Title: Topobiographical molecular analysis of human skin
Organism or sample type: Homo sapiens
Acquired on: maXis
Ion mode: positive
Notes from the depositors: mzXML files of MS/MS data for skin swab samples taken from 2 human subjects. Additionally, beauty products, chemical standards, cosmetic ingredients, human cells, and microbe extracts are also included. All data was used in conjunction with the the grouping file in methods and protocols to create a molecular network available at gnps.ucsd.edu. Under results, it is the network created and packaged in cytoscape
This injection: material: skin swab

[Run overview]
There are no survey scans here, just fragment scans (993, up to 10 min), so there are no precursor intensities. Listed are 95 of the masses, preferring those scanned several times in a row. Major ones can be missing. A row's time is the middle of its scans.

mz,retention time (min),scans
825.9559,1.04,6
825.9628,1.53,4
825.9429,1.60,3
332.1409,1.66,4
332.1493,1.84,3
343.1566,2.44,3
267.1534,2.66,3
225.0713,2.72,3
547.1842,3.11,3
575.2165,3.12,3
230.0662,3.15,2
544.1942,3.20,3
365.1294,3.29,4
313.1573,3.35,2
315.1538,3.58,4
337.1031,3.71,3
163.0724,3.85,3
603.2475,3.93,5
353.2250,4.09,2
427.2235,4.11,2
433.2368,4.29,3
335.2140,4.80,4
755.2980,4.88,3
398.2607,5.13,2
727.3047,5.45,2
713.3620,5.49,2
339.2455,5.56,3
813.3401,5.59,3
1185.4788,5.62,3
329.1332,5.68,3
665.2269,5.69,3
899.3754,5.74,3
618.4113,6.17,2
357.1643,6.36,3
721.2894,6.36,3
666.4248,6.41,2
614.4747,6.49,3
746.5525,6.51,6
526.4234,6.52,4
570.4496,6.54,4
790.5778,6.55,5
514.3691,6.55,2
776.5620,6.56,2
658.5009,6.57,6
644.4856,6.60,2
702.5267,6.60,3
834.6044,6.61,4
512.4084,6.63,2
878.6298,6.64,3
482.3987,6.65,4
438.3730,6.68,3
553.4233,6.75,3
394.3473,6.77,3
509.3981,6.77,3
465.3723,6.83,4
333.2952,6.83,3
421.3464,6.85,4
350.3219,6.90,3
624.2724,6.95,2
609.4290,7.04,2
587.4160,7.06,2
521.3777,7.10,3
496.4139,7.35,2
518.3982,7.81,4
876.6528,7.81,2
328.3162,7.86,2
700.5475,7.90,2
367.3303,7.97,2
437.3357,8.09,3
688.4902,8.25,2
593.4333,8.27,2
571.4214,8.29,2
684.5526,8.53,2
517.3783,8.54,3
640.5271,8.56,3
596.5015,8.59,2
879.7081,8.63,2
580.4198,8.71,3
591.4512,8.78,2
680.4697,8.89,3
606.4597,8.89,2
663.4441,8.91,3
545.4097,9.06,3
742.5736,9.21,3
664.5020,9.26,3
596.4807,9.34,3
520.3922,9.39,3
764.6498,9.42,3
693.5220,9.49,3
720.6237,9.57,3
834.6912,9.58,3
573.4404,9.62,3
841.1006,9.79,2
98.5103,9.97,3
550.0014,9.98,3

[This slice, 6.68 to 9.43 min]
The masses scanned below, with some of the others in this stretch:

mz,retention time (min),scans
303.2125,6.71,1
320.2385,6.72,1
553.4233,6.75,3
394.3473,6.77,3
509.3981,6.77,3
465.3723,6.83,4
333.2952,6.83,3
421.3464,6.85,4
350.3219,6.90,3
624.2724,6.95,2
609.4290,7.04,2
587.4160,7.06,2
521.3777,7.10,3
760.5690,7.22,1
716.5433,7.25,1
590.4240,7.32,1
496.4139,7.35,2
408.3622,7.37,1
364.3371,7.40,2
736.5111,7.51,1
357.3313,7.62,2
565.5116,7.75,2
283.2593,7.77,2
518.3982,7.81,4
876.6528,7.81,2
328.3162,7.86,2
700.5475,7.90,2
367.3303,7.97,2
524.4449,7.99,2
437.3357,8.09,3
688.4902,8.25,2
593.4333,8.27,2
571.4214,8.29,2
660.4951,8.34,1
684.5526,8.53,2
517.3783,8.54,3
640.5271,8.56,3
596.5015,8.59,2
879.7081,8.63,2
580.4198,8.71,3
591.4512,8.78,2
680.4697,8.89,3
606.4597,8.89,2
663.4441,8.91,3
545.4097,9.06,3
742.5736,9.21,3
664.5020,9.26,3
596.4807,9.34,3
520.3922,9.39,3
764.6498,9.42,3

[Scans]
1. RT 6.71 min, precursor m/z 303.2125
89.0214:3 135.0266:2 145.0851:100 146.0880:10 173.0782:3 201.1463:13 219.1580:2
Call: Fragments: 201.1463 C11H21O3+, 145.0851 C7H13O3+. Likely formula C16H30O5 ([M+H]+, ion C16H31O5+). Likely class: Fatty Acyls.
Ranked candidates for C16H30O5 [M+H]+: dibutyl 2-butoxybutanedioate, CCCCOC(=O)CC(OCCCC)C(=O)OCCCC 0.50; bis(2-methylpropyl) 2-(2-methylpropoxy)butanedioate, CC(C)COC(=O)CC(OCC(C)C)C(=O)OCC(C)C 0.15; not listed 0.35

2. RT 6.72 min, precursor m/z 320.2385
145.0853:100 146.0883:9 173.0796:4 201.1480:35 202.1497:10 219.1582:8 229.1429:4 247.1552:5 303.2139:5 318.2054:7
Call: Comes out with scan 1, and together they fit one molecule, C16H30O5, as [M+H]+ there and [M+NH4]+ here. The ion is then C16H34NO5+.
Ranked candidates for C16H30O5 [M+NH4]+: dibutyl 2-butoxybutanedioate, CCCCOC(=O)CC(OCCCC)C(=O)OCCCC 0.45; dibutyl 2-butyl-2-hydroxybutanedioate, CCCCOC(=O)CC(O)(CCCC)C(=O)OCCCC 0.07; bis(2-methylpropyl) 2-(2-methylpropoxy)butanedioate, CC(C)COC(=O)CC(OCC(C)C)C(=O)OCC(C)C 0.04; not listed 0.44

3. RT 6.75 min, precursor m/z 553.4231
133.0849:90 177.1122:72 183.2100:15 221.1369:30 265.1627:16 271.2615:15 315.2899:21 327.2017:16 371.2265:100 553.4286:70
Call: Assigned product ions: 371.2265 C16H35O9+, 133.0849 C6H13O3+. Likely formula C29H60O9 ([M+H]+, ion C29H61O9+). Likely class: Organooxygen compounds.
Ranked candidates for C29H60O9 [M+H]+: CCCCCCCCCCCCCOCCOCCOCCOCCOCCOCCOCCOCCO 0.36; CC(C)CCCCCCCCCCOCCOCCOCCOCCOCCOCCOCCOCCO 0.05; not listed 0.59

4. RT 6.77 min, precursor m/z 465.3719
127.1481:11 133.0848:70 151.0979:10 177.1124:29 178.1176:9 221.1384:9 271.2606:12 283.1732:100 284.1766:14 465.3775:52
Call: Likely formula C25H52O7 ([M+H]+, ion C25H53O7+). Likely class: Organooxygen compounds.
Ranked candidates for C25H52O7 [M+H]+: CCCCCCCCCCCCCOCCOCCOCCOCCOCCOCCO 0.21; CC(C)CCCCCCCCCCOCCOCCOCCOCCOCCOCCO 0.12; not listed 0.67

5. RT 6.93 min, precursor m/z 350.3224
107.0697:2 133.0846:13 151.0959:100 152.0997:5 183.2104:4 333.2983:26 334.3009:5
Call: Assigned product ions: 333.2983 C19H41O4+, 151.0959 C6H15O4+. Likely formula C19H40O4 ([M+NH4]+, ion C19H44NO4+).
Ranked candidates for C19H40O4 [M+NH4]+: 2-[2-(2-tridecoxyethoxy)ethoxy]ethanol, CCCCCCCCCCCCCOCCOCCOCCO 0.10; 2-[2-[2-(11-methyldodecoxy)ethoxy]ethoxy]ethanol, CC(C)CCCCCCCCCCOCCOCCOCCO 0.04; not listed 0.86

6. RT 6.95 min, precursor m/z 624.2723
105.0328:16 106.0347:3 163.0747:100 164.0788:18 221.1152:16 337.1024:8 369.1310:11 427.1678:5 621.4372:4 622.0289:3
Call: Fragments: 369.1310 C21H21O6+, 221.1152 C13H17O3+, 163.0747 C10H11O2+, 105.0328 C7H5O+. Likely formula C34H38O10 ([M+NH4]+, ion C34H42NO10+). Likely class: Benzene and substituted derivatives.

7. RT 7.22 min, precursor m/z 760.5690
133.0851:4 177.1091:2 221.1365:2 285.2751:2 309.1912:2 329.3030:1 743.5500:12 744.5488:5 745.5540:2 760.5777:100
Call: Fragment formulas: 744.5488 C37H78NO13+, 743.5500 C38H79O13+. The ion is C38H82NO13+. Likely class: Organooxygen compounds.

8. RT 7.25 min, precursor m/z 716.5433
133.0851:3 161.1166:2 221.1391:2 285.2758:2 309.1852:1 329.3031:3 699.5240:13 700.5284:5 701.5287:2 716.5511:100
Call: Assigned ions: 699.5240 C36H75O12+, 329.3031 C20H41O3+, 309.1852 C21H25O2+, 285.2758 C18H37O2+, 161.1166 C8H17O3+, 133.0851 C6H13O3+. Likely formula C36H74O12 ([M+NH4]+, ion C36H78NO12+). Likely class: Organooxygen compounds.
Ranked candidates for C36H74O12 [M+NH4]+: CCCCCCCCCCCCCCOCCOCCOCCOCCOCCOCCOCCOCCOCCOCCOCCO 0.52; not listed 0.48

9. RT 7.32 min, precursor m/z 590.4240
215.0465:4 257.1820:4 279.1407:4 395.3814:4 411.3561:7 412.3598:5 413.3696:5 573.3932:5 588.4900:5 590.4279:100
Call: Tentative composition C31H60NO9+. The call may need more than this one scan.

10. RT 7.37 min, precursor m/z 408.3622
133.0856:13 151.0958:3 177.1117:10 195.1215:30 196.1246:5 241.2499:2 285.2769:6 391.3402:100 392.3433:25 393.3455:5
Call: Assigned product ions: 391.3402 C22H47O5+, 195.1215 C8H19O5+. Likely formula C22H46O5 ([M+NH4]+, ion C22H50NO5+). Likely class: Organooxygen compounds.
Ranked candidates for C22H46O5 [M+NH4]+: 2-[2-[2-(2-tetradecoxyethoxy)ethoxy]ethoxy]ethanol, CCCCCCCCCCCCCCOCCOCCOCCOCCO 0.45; CCCCCCCCCCC(C)CCOCCOCCOCCOCCO (in silico) 0.03; not listed 0.52

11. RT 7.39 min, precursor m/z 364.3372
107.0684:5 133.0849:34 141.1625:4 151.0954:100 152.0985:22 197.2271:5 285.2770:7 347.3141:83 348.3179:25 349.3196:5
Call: Likely formula C20H42O4 ([M+NH4]+, ion C20H46NO4+). Likely class: Organooxygen compounds.
Ranked candidates for C20H42O4 [M+NH4]+: 2-[2-(2-tetradecoxyethoxy)ethoxy]ethanol, CCCCCCCCCCCCCCOCCOCCOCCO 0.47; not listed 0.53

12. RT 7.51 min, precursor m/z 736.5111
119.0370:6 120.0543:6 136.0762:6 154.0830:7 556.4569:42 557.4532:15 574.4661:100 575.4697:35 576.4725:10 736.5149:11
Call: Tentative composition C36H75NNaO12+. Another ion of the same compound would help confirm this.

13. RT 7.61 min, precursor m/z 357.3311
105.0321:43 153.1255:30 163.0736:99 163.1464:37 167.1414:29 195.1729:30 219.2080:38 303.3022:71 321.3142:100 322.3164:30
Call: Fragments: 321.3142 C22H41O+, 303.3022 C22H39+, 163.1464 C12H19+. Likely formula C22H44O3 ([M+H]+, ion C22H45O3+). Likely class: Fatty Acyls.
Ranked candidates for C22H44O3 [M+H]+: 22-hydroxydocosanoate, O=C(O)CCCCCCCCCCCCCCCCCCCCCO 0.24; 9-hydroxydocosanoic acid, CCCCCCCCCCCCCC(O)CCCCCCCC(=O)O 0.08; not listed 0.68

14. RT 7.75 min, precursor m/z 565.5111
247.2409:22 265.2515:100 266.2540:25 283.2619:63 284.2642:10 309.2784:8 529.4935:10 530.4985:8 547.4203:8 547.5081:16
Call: Peaks explained: 283.2619 C18H35O2+, 265.2515 C18H33O+, 247.2409 C18H31+. The ion is C36H69O4+.

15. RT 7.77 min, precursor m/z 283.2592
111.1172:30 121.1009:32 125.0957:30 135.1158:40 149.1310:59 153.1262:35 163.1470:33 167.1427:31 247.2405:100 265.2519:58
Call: Assigned product ions: 247.2405 C18H31+, 149.1310 C11H17+. The ion is C18H35O2+.

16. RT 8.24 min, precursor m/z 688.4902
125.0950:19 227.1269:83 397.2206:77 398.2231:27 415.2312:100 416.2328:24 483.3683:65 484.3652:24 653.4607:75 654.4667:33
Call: Peaks explained: 653.4607 C37H65O9+, 484.3652 C27H50NO6+, 483.3683 C28H51O6+, 415.2312 C21H35O8+, 227.1269 C12H19O4+, 125.0950 C8H13O+. The ion is C37H70NO10+. Likely class: Glycerolipids.

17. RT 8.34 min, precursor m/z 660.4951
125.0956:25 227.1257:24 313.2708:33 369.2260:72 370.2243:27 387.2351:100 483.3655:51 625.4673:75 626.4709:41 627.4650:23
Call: The ion is C36H70NO9+.

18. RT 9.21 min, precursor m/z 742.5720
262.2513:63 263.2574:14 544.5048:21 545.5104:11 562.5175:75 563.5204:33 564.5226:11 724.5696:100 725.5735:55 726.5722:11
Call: Likely formula C42H79NO9 ([M+H]+, ion C42H80NO9+). Likely class: Sphingolipids.

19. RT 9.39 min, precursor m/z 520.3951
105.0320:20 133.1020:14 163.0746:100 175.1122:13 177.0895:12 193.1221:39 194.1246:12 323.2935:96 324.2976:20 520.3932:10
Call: Tentative composition C31H54NO5+. This scan alone may not settle the call.

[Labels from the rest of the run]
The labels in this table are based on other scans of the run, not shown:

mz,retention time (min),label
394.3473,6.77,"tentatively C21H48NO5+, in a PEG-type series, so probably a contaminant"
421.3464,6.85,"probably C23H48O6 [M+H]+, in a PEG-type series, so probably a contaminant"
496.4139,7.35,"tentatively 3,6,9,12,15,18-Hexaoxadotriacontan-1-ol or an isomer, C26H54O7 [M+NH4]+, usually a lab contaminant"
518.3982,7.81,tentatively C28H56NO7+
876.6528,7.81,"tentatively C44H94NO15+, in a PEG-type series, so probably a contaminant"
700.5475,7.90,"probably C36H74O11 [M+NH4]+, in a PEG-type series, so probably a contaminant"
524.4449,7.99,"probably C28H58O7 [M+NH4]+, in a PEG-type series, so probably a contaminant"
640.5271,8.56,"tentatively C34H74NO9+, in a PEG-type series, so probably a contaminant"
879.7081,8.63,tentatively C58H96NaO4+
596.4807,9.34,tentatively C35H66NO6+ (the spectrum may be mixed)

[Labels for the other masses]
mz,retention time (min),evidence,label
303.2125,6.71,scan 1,probably C16H30O5 [M+H]+
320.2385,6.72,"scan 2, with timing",probably [M+NH4]+ of the molecule that gives 303.2125 (C16H30O5)
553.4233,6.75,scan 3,"probably C29H60O9 [M+H]+, in a PEG-type series, so probably a contaminant"
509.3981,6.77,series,"probably a PEG-type polymer or detergent, in a series 44.026 Da apart in neutral mass"
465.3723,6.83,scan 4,"probably C25H52O7 [M+H]+, in a PEG-type series, so probably a contaminant"
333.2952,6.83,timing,"probably [M+H]+ of the molecule that gives 350.3219 (C19H40O4), in a PEG-type series, so probably a contaminant"
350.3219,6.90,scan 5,"probably C19H40O4 [M+NH4]+, in a PEG-type series, so probably a contaminant"
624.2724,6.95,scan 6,probably C34H38O10 [M+NH4]+
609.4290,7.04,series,"probably a PEG-type polymer or detergent, in a series 44.026 Da apart in neutral mass"
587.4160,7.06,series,"probably a PEG-type polymer or detergent, in a series 44.026 Da apart in neutral mass"
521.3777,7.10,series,"probably a PEG-type polymer or detergent, in a series 44.026 Da apart in neutral mass"
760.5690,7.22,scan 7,"C38H82NO13+, in a PEG-type series, so probably a contaminant"
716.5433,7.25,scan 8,"probably C36H74O12 [M+NH4]+, in a PEG-type series, so probably a contaminant"
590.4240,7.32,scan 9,tentatively C31H60NO9+
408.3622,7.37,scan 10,"probably C22H46O5 [M+NH4]+, in a PEG-type series, so probably a contaminant"
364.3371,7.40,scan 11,"probably C20H42O4 [M+NH4]+, in a PEG-type series, so probably a contaminant"
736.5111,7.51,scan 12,tentatively C36H75NNaO12+
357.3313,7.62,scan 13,probably C22H44O3 [M+H]+
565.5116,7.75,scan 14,C36H69O4+
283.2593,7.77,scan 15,C18H35O2+
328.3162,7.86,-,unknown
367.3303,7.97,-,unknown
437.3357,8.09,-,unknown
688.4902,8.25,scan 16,C37H70NO10+
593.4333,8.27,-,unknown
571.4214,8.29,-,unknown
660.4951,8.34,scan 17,C36H70NO9+
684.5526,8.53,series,"probably a PEG-type polymer or detergent, in a series 44.026 Da apart in neutral mass"
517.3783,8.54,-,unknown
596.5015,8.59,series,"probably a PEG-type polymer or detergent, in a series 44.026 Da apart in neutral mass"
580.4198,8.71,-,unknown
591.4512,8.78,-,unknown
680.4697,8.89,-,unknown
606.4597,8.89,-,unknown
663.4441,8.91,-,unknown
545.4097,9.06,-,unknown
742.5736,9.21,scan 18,probably C42H79NO9 [M+H]+
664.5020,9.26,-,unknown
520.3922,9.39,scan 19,tentatively C31H54NO5+
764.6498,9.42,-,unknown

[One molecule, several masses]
- At 6.71 min, 2 masses probably come from one molecule, C16H30O5: 303.2125 [M+H]+ and 320.2385 [M+NH4]+.
- At 6.90 min, 2 masses probably come from one molecule, C19H40O4, in a PEG-type series, so probably a contaminant: 350.3219 [M+NH4]+ and 333.2952 [M+H]+.